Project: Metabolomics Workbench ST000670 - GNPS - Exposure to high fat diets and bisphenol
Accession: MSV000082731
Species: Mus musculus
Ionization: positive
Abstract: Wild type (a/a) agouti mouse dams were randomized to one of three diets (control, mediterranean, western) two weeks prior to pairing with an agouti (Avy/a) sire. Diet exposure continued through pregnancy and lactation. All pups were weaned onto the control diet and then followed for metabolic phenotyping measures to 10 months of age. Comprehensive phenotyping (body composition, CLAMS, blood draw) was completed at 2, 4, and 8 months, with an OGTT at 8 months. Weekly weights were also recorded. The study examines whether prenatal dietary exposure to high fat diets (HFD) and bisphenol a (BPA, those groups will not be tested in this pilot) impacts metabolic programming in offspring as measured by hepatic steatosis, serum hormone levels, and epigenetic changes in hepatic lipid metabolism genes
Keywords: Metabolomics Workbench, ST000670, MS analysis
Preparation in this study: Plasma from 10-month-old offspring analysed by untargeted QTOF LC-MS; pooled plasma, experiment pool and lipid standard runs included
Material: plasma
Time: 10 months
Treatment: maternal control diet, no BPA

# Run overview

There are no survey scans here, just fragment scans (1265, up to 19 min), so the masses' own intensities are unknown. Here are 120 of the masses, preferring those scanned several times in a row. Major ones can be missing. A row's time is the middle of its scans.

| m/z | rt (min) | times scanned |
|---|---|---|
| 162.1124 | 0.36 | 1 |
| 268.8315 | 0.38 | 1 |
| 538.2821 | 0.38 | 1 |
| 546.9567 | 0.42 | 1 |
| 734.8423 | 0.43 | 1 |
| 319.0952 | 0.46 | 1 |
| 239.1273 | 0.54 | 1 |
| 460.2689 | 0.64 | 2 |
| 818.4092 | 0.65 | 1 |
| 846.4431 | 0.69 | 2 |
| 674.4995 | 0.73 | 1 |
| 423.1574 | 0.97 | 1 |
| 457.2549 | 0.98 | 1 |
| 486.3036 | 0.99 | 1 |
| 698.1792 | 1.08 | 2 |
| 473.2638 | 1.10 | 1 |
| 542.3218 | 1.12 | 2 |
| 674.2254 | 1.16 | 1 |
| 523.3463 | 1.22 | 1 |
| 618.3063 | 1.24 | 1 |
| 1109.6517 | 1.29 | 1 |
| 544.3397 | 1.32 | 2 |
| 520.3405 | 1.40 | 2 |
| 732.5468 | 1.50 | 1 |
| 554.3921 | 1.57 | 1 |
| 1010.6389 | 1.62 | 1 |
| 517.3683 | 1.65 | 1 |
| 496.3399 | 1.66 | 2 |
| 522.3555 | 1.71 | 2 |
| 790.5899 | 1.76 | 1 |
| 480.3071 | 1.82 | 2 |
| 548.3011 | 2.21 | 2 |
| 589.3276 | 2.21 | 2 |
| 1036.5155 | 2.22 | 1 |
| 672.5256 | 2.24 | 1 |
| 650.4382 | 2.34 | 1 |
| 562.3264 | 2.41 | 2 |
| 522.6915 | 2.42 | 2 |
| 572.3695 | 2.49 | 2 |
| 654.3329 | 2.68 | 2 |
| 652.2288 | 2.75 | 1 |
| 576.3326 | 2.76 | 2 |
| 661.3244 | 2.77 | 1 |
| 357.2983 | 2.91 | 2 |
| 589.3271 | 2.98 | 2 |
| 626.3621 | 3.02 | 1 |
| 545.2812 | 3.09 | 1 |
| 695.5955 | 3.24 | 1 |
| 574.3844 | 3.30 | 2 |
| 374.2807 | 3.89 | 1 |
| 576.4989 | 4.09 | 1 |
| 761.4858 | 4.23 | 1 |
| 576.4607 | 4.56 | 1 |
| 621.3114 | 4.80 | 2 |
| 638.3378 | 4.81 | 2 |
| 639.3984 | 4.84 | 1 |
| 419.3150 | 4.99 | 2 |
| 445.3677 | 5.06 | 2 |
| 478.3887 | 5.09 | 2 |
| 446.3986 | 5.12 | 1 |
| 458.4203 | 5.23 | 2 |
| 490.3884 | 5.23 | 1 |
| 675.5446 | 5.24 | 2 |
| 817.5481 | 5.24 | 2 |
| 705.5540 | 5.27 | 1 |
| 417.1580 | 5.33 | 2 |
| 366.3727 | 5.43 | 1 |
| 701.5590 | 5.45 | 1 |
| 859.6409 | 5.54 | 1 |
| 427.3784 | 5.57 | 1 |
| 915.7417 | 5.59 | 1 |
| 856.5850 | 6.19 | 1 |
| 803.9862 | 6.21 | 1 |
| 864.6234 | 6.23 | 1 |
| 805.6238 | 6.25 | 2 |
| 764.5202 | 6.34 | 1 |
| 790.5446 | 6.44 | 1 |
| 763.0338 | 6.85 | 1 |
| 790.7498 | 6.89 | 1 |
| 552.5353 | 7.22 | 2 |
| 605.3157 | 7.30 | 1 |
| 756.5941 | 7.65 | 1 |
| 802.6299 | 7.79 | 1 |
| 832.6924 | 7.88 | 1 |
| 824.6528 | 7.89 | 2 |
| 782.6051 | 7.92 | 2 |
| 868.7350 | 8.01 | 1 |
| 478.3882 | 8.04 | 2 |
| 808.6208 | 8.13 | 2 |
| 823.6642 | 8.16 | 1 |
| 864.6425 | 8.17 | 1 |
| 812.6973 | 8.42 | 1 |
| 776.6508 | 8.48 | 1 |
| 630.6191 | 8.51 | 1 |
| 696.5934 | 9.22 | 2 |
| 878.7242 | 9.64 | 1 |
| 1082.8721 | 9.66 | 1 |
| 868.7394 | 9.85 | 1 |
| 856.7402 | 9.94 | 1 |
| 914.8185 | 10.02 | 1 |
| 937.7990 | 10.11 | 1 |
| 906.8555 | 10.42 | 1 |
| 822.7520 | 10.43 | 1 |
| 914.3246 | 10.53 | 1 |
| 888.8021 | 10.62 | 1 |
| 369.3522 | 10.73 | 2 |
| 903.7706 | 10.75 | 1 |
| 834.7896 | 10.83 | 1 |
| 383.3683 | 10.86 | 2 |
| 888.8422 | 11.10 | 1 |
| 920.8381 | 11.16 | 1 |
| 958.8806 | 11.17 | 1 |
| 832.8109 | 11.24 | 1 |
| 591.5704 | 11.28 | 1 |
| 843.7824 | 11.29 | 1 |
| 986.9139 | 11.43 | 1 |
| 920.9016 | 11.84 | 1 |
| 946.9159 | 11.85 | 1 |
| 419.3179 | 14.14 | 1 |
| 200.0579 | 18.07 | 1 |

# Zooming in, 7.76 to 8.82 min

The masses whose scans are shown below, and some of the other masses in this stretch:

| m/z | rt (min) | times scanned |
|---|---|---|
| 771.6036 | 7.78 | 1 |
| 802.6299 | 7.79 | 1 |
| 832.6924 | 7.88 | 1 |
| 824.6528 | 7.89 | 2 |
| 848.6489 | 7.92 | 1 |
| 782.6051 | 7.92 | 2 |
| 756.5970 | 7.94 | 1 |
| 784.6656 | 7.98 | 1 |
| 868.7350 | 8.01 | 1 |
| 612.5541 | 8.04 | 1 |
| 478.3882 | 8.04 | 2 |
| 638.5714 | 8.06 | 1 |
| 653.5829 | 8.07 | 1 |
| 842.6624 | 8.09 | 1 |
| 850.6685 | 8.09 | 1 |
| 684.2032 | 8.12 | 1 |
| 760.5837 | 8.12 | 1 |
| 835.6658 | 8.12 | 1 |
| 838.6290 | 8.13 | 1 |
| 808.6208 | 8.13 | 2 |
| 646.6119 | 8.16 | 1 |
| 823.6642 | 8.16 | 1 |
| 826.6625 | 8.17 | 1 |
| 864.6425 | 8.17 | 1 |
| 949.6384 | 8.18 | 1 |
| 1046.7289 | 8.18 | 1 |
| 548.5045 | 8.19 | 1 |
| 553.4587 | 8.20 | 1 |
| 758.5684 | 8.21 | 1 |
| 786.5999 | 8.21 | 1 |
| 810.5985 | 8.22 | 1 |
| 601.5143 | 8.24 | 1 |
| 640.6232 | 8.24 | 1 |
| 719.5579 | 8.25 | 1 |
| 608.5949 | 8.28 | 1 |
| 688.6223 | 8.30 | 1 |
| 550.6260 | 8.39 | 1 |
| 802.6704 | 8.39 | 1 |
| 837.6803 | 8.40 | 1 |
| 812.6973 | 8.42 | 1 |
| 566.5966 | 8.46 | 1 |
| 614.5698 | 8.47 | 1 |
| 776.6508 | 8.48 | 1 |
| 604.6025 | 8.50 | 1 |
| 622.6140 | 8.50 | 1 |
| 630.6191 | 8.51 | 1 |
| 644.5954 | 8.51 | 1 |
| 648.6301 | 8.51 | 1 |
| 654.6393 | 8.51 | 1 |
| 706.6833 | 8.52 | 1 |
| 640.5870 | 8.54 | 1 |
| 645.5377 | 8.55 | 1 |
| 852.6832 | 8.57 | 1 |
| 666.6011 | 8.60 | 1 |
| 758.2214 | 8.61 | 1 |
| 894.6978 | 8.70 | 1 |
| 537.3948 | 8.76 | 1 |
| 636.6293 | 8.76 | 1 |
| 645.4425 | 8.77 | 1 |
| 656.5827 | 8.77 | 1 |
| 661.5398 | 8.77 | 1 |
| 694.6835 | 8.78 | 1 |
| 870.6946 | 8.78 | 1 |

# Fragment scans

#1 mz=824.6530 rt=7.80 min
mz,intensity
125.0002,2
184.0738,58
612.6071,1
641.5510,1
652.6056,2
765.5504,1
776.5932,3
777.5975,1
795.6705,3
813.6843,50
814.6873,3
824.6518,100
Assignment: [M+H]+ of PC O-40:4, C48H90NO7P (rule-based lipid annotation). Sum composition; the individual chains are not resolved.
Assigned peaks: 824.6518 = C48H91NO7P+ (precursor) | 776.5932 = C46H83NO6P+ | 184.0738 = C5H15NO4P+

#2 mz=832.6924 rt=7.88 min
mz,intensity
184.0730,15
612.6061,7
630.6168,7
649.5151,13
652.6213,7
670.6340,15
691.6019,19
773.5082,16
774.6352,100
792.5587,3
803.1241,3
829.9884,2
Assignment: Best ion formula, uncertain: C47H94NO10+. A better scan would help confirm this.

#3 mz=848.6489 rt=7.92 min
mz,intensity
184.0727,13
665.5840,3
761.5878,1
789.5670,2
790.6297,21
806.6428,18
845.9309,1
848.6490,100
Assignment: Level 3: PC O-42:6 | C50H90NO7P | [M+H]+. Only the total of carbons and double bonds is known.
Assigned peaks: 848.6490 = C50H91NO7P+ (precursor) | 806.6428 = C48H89NO6P+ (loss of C2H2O) | 184.0727 = C5H15NO4P+

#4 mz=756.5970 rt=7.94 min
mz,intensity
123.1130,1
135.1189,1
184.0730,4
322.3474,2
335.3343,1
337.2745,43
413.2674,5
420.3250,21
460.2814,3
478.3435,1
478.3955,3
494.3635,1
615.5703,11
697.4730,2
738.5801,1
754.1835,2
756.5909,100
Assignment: Composition C43H83NO7P+; not identified further. (p = 1.00). Likely class: Glycerophospholipids.
Assigned peaks: 756.5909 = C43H83NO7P+ (precursor) | 615.5703 = C41H75O3+ | 460.2814 = C23H43NO6P+ | 420.3250 = C22H47NO4P+ | 337.2745 = C21H37O3+ | 184.0730 = C5H15NO4P+

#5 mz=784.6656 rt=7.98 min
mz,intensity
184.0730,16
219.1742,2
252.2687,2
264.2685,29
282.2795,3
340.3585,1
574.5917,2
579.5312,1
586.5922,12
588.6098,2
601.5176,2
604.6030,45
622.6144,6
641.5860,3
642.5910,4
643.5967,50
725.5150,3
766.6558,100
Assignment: C46H90NO8+; most likely C46H89NO8 as [M+H]+. No structure assigned. (p = 0.98).
Assigned peaks: 766.6558 = C46H88NO7+ (loss of H2O) | 622.6144 = C40H80NO3+ | 604.6030 = C40H78NO2+ | 586.5922 = C40H76NO+ | 264.2685 = C18H34N+

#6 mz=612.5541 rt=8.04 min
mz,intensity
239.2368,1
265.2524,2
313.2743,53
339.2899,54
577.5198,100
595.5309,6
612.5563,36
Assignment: Level 3: DG 16:0_18:1 | C37H70O5 | [M+NH4]+.
Assigned peaks: 612.5563 = C37H74NO5+ (precursor) | 595.5309 = C37H71O5+ (loss of NH3) | 577.5198 = C37H69O4+ (loss of H2O + NH3) | 339.2899 = C21H39O3+ | 313.2743 = C19H37O3+

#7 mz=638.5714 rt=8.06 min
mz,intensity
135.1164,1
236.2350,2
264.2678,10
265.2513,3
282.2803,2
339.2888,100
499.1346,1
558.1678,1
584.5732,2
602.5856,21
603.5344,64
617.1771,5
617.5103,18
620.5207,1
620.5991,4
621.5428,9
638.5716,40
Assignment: diacylglycerol; DG 18:1_18:1; C39H72O5; [M+NH4]+.
Assigned peaks: 638.5716 = C39H76NO5+ (precursor) | 621.5428 = C39H73O5+ (loss of NH3) | 603.5344 = C39H71O4+ (loss of H2O + NH3) | 339.2888 = C21H39O3+ | 264.2678 = C18H34N+

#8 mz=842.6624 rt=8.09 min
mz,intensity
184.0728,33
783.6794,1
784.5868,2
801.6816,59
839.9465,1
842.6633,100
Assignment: [M+H]+ of PC 40:2, C48H92NO8P (rule-based lipid annotation).
Assigned peaks: 842.6633 = C48H93NO8P+ (precursor) | 184.0728 = C5H15NO4P+

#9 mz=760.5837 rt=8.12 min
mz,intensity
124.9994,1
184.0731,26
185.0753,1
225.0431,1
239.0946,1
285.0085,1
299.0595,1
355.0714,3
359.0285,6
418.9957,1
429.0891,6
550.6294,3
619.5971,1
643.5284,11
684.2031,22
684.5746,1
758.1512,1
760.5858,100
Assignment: phosphatidylcholine; PC 34:1; C42H82NO8P; [M+H]+.
Assigned peaks: 760.5858 = C42H83NO8P+ (precursor) | 643.5284 = C41H71O5+ | 550.6294 = C38H80N+ | 184.0731 = C5H15NO4P+

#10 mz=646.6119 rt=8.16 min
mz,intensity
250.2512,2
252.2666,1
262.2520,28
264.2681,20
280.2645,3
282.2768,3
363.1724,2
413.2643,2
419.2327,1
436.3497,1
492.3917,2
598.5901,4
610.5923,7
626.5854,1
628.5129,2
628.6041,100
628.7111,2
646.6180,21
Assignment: Composition C42H80NO3+; not identified further. (p = 0.99).
Assigned peaks: 646.6180 = C42H80NO3+ (precursor) | 628.6041 = C42H78NO2+ (loss of H2O) | 610.5923 = C42H76NO+ (loss of 2 H2O) | 264.2681 = C18H34N+ | 262.2520 = C18H32N+

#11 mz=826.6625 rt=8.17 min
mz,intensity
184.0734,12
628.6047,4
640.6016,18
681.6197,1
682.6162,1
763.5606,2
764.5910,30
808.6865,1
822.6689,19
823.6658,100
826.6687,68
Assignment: Best ion formula, uncertain: C48H91NO7P+. What was isolated is the M+2 isotope of that ion.

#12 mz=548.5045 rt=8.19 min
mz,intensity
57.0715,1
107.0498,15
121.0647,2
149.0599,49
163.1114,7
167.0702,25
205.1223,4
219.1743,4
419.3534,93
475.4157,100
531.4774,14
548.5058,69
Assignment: Composition C35H66NO3+; not identified further. (p = 1.00).
Assigned peaks: 548.5058 = C35H66NO3+ (precursor) | 531.4774 = C35H63O3+ (loss of NH3) | 475.4157 = C31H55O3+ (loss of C4H11N) | 419.3534 = C27H47O3+ | 167.0702 = C9H11O3+ | 163.1114 = C11H15O+ | 149.0599 = C9H9O2+ | 107.0498 = C7H7O+

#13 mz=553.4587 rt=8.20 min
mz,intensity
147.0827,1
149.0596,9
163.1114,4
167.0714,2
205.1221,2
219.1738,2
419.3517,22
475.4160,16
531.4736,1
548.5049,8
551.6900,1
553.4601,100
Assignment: Likely Irganox 1076, CCCCCCCCCCCCCCCCCCOC(=O)CCc1cc(C(C)(C)C)c(O)c(C(C)(C)C)c1 or a close isomer (C35H62O3, [M+Na]+). (p = 0.72). Likely class: Fatty Acyls. This ion alone may not settle the call.
Assigned peaks: 553.4601 = C35H62NaO3+ (precursor) | 475.4160 = C31H55O3+ (loss of C4H7Na) | 219.1738 = C15H23O+ | 205.1221 = C13H17O2+ | 167.0714 = C9H11O3+ | 163.1114 = C11H15O+ | 149.0596 = C9H9O2+

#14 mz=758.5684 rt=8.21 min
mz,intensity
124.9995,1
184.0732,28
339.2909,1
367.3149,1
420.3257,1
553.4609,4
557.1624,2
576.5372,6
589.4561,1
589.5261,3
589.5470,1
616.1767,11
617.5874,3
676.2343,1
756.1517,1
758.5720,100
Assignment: PC 34:2, C42H80NO8P, [M+H]+; phosphatidylcholine by its class-specific fragments.
Assigned peaks: 758.5720 = C42H81NO8P+ (precursor) | 617.5874 = C41H77O3+ | 576.5372 = C37H70NO3+ | 553.4609 = C30H66O6P+ | 184.0732 = C5H15NO4P+

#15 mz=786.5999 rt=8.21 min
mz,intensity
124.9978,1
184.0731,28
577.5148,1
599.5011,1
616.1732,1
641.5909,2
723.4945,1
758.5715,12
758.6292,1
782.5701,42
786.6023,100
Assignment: Fragments are those of a phosphatidylcholine. Mass fits PC 36:2, C44H84NO8P, as [M+H]+.
Assigned peaks: 786.6023 = C44H85NO8P+ (precursor) | 758.5715 = C42H81NO8P+ (loss of C2H4) | 184.0731 = C5H15NO4P+

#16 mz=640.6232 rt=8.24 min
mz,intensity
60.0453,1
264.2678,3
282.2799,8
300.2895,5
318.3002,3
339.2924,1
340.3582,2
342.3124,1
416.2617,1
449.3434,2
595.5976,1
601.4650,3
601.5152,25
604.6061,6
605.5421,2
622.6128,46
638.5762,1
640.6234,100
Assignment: Composition C40H82NO4+; not identified further. (p = 1.00). Likely class: Sphingolipids.
Assigned peaks: 640.6234 = C40H82NO4+ (precursor) | 622.6128 = C40H80NO3+ (loss of H2O) | 604.6061 = C40H78NO2+ (loss of 2 H2O) | 340.3582 = C22H46NO+ | 318.3002 = C18H40NO3+ | 300.2895 = C18H38NO2+ | 282.2799 = C18H36NO+ | 264.2678 = C18H34N+

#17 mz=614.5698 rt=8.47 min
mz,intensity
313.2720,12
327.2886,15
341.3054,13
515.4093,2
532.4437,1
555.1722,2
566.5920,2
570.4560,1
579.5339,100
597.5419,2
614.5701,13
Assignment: Best ion formula, uncertain: C37H76NO5+.
Assigned peaks: 614.5701 = C37H76NO5+ (precursor) | 579.5339 = C37H71O4+ (loss of H2O + NH3) | 341.3054 = C21H41O3+ | 327.2886 = C20H39O3+

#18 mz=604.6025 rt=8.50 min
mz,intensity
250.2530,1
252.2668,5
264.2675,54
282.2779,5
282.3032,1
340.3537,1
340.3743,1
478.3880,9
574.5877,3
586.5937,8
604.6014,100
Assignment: Composition C40H78NO2+; not identified further. (p = 1.00). Likely class: Sphingolipids.
Assigned peaks: 604.6014 = C40H78NO2+ (precursor) | 586.5937 = C40H76NO+ (loss of H2O) | 282.2779 = C18H36NO+ | 264.2675 = C18H34N+

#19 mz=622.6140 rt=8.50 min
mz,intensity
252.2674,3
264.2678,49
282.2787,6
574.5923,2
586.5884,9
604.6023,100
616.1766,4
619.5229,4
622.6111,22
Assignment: Fragments are those of a ceramide. Mass fits Cer 18:1;O2/22:0, C40H79NO3, as [M+H]+.
Assigned peaks: 622.6111 = C40H80NO3+ (precursor) | 604.6023 = C40H78NO2+ (loss of H2O) | 282.2787 = C18H36NO+ | 264.2678 = C18H34N+

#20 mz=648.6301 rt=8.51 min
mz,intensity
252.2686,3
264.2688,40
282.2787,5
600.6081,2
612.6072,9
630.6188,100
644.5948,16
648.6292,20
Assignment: Lipid: Cer 18:1;O2/24:1 (C42H81NO3, [M+H]+).
Assigned peaks: 648.6292 = C42H82NO3+ (precursor) | 630.6188 = C42H80NO2+ (loss of H2O) | 612.6072 = C42H78NO+ (loss of 2 H2O) | 282.2787 = C18H36NO+ | 264.2688 = C18H34N+

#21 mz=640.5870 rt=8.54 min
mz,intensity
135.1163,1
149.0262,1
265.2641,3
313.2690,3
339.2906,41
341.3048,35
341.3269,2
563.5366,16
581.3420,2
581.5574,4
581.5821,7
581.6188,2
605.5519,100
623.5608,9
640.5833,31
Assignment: Level 3: DG 18:0_18:1 | C39H74O5 | [M+NH4]+.
Assigned peaks: 640.5833 = C39H78NO5+ (precursor) | 623.5608 = C39H75O5+ (loss of NH3) | 605.5519 = C39H73O4+ (loss of H2O + NH3) | 341.3048 = C21H41O3+ | 339.2906 = C21H39O3+

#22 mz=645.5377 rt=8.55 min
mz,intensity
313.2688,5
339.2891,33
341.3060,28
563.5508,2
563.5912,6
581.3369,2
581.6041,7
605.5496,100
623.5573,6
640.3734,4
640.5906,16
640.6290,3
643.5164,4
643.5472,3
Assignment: Comes out with scan 21, and together they fit one molecule, C39H74O5, as [M+NH4]+ there and [M+Na]+ here. That would make the ion C39H74NaO5+.
Assigned peaks: 341.3060 = C21H41O3+

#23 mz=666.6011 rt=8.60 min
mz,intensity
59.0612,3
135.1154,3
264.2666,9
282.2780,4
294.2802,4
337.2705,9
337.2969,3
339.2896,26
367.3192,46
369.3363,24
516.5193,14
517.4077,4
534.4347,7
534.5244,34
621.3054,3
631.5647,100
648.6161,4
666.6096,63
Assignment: Level 4: C41H80NO5+.
Assigned peaks: 666.6096 = C41H80NO5+ (precursor) | 631.5647 = C41H75O4+ (loss of H2O + NH3) | 534.5244 = C35H68NO2+ | 369.3363 = C23H45O3+ | 367.3192 = C23H43O3+ | 339.2896 = C21H39O3+

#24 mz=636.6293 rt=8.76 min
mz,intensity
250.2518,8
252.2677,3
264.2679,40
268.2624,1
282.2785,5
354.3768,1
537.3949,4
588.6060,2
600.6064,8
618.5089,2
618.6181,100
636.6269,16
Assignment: Cer 18:1;O2/23:0, C41H81NO3, [M+H]+; ceramide by its class-specific fragments.
Assigned peaks: 636.6269 = C41H82NO3+ (precursor) | 618.6181 = C41H80NO2+ (loss of H2O) | 600.6064 = C41H78NO+ (loss of 2 H2O) | 282.2785 = C18H36NO+ | 264.2679 = C18H34N+ | 250.2518 = C17H32N+

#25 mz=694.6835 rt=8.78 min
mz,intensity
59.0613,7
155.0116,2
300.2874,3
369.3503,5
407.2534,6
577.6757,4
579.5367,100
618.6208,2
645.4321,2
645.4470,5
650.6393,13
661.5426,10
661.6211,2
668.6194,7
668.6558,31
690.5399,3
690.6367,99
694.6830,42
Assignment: Reads as inorganic or metal-containing ion. (p = 0.80)

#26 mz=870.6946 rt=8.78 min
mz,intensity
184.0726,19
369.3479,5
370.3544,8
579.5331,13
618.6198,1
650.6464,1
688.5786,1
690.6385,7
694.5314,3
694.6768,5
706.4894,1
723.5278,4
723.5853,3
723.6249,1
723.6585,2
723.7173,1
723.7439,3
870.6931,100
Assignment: [M+H]+ of PC 42:2, C50H96NO8P (rule-based lipid annotation).
Assigned peaks: 870.6931 = C50H97NO8P+ (precursor) | 723.5853 = C47H80O3P+ | 694.5314 = C41H75O6P+• | 690.6385 = C44H84NO4+ | 650.6464 = C42H84NO3+ | 618.6198 = C41H80NO2+ | 579.5331 = C37H71O4+ | 184.0726 = C5H15NO4P+

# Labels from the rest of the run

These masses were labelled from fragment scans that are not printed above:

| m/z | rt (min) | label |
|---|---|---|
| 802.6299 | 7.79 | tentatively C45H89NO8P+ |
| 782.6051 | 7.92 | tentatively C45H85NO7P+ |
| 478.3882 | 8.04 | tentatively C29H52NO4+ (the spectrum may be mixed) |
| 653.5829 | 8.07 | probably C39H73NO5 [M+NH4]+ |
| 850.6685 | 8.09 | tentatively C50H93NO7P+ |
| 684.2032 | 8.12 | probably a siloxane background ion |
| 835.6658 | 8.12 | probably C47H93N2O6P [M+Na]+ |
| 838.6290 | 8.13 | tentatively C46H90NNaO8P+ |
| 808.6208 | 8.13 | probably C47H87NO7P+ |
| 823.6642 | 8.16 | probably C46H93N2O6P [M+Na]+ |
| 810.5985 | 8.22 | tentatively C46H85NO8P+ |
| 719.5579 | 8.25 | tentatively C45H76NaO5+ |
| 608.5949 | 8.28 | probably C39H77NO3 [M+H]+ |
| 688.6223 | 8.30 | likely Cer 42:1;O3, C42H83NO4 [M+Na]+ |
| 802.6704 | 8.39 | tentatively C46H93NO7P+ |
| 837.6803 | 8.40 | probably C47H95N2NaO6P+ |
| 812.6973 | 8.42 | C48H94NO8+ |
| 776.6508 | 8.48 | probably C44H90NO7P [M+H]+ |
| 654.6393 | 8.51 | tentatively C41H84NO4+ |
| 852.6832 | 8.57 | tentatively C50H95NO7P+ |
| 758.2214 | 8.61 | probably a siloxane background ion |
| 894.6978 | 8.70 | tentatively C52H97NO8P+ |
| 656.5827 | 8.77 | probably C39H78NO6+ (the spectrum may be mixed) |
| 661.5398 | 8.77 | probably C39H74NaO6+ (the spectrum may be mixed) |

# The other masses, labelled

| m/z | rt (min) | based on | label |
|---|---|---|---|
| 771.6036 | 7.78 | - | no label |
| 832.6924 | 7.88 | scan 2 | tentatively C47H94NO10+ |
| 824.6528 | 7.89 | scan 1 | PC O-40:4, C48H90NO7P [M+H]+ |
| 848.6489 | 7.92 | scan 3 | PC O-42:6, C50H90NO7P [M+H]+ |
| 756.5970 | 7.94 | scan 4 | C43H83NO7P+ |
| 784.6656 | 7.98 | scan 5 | probably C46H89NO8 [M+H]+ |
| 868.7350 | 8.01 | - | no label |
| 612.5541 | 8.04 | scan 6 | DG 16:0_18:1, C37H70O5 [M+NH4]+ |
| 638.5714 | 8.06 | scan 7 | DG 18:1_18:1, C39H72O5 [M+NH4]+ |
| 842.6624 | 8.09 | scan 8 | PC 40:2, C48H92NO8P [M+H]+ |
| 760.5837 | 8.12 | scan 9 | PC 34:1, C42H82NO8P [M+H]+ |
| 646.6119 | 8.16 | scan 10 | C42H80NO3+ |
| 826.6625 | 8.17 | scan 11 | perhaps an isotope peak of C48H91NO7P+ |
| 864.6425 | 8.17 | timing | probably [M+Na]+ of the molecule that gives 842.6624 (PC 40:2) |
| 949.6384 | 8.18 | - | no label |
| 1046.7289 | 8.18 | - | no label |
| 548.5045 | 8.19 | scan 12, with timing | probably [M+NH4]+ of the molecule that gives 553.4587 (likely Irganox 1076 or an isomer), usually a lab contaminant |
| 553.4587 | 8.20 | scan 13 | likely Irganox 1076 or an isomer, C35H62O3 [M+Na]+, usually a lab contaminant |
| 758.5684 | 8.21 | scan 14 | PC 34:2, C42H80NO8P [M+H]+ |
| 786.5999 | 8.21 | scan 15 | PC 36:2, C44H84NO8P [M+H]+ |
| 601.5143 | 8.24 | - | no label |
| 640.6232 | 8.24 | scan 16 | C40H82NO4+ |
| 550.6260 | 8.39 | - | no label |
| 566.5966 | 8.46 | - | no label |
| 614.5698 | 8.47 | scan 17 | tentatively C37H76NO5+ |
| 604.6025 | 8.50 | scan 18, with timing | probably [M+H-H2O]+ of the molecule that gives 622.6140 (Cer 18:1;O2/22:0) |
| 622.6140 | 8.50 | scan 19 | Cer 18:1;O2/22:0, C40H79NO3 [M+H]+ |
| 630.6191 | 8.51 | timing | probably [M+H-H2O]+ of the molecule that gives 648.6301 (Cer 18:1;O2/24:1) |
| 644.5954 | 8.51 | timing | probably [M+Na]+ of the molecule that gives 622.6140 (Cer 18:1;O2/22:0) |
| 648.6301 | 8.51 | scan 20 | Cer 18:1;O2/24:1, C42H81NO3 [M+H]+ |
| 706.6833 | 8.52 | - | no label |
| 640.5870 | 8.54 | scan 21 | DG 18:0_18:1, C39H74O5 [M+NH4]+ |
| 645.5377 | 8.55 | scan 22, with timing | probably [M+Na]+ of the molecule that gives 640.5870 (DG 18:0_18:1) |
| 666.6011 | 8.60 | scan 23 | C41H80NO5+ |
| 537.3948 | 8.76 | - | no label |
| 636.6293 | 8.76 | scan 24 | Cer 18:1;O2/23:0, C41H81NO3 [M+H]+ |
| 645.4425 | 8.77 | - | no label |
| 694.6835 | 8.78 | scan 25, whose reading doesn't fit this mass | no label |
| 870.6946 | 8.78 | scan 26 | PC 42:2, C50H96NO8P [M+H]+ |

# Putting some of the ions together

- At 8.09 min, 2 masses probably come from one molecule, PC 40:2 (C48H92NO8P): 842.6624 [M+H]+ and 864.6425 [M+Na]+.
- At 8.20 min, 2 masses probably come from one molecule, likely Irganox 1076 or an isomer (C35H62O3), usually a lab contaminant: 553.4587 [M+Na]+ and 548.5045 [M+NH4]+.
- At 8.50 min, 3 masses probably come from one molecule, Cer 18:1;O2/22:0 (C40H79NO3): 622.6140 [M+H]+, 644.5954 [M+Na]+ and 604.6025 [M+H-H2O]+.
- At 8.51 min, 2 masses probably come from one molecule, Cer 18:1;O2/24:1 (C42H81NO3): 648.6301 [M+H]+ and 630.6191 [M+H-H2O]+.
- At 8.54 min, 2 masses probably come from one molecule, DG 18:0_18:1 (C39H74O5): 640.5870 [M+NH4]+ and 645.5377 [M+Na]+.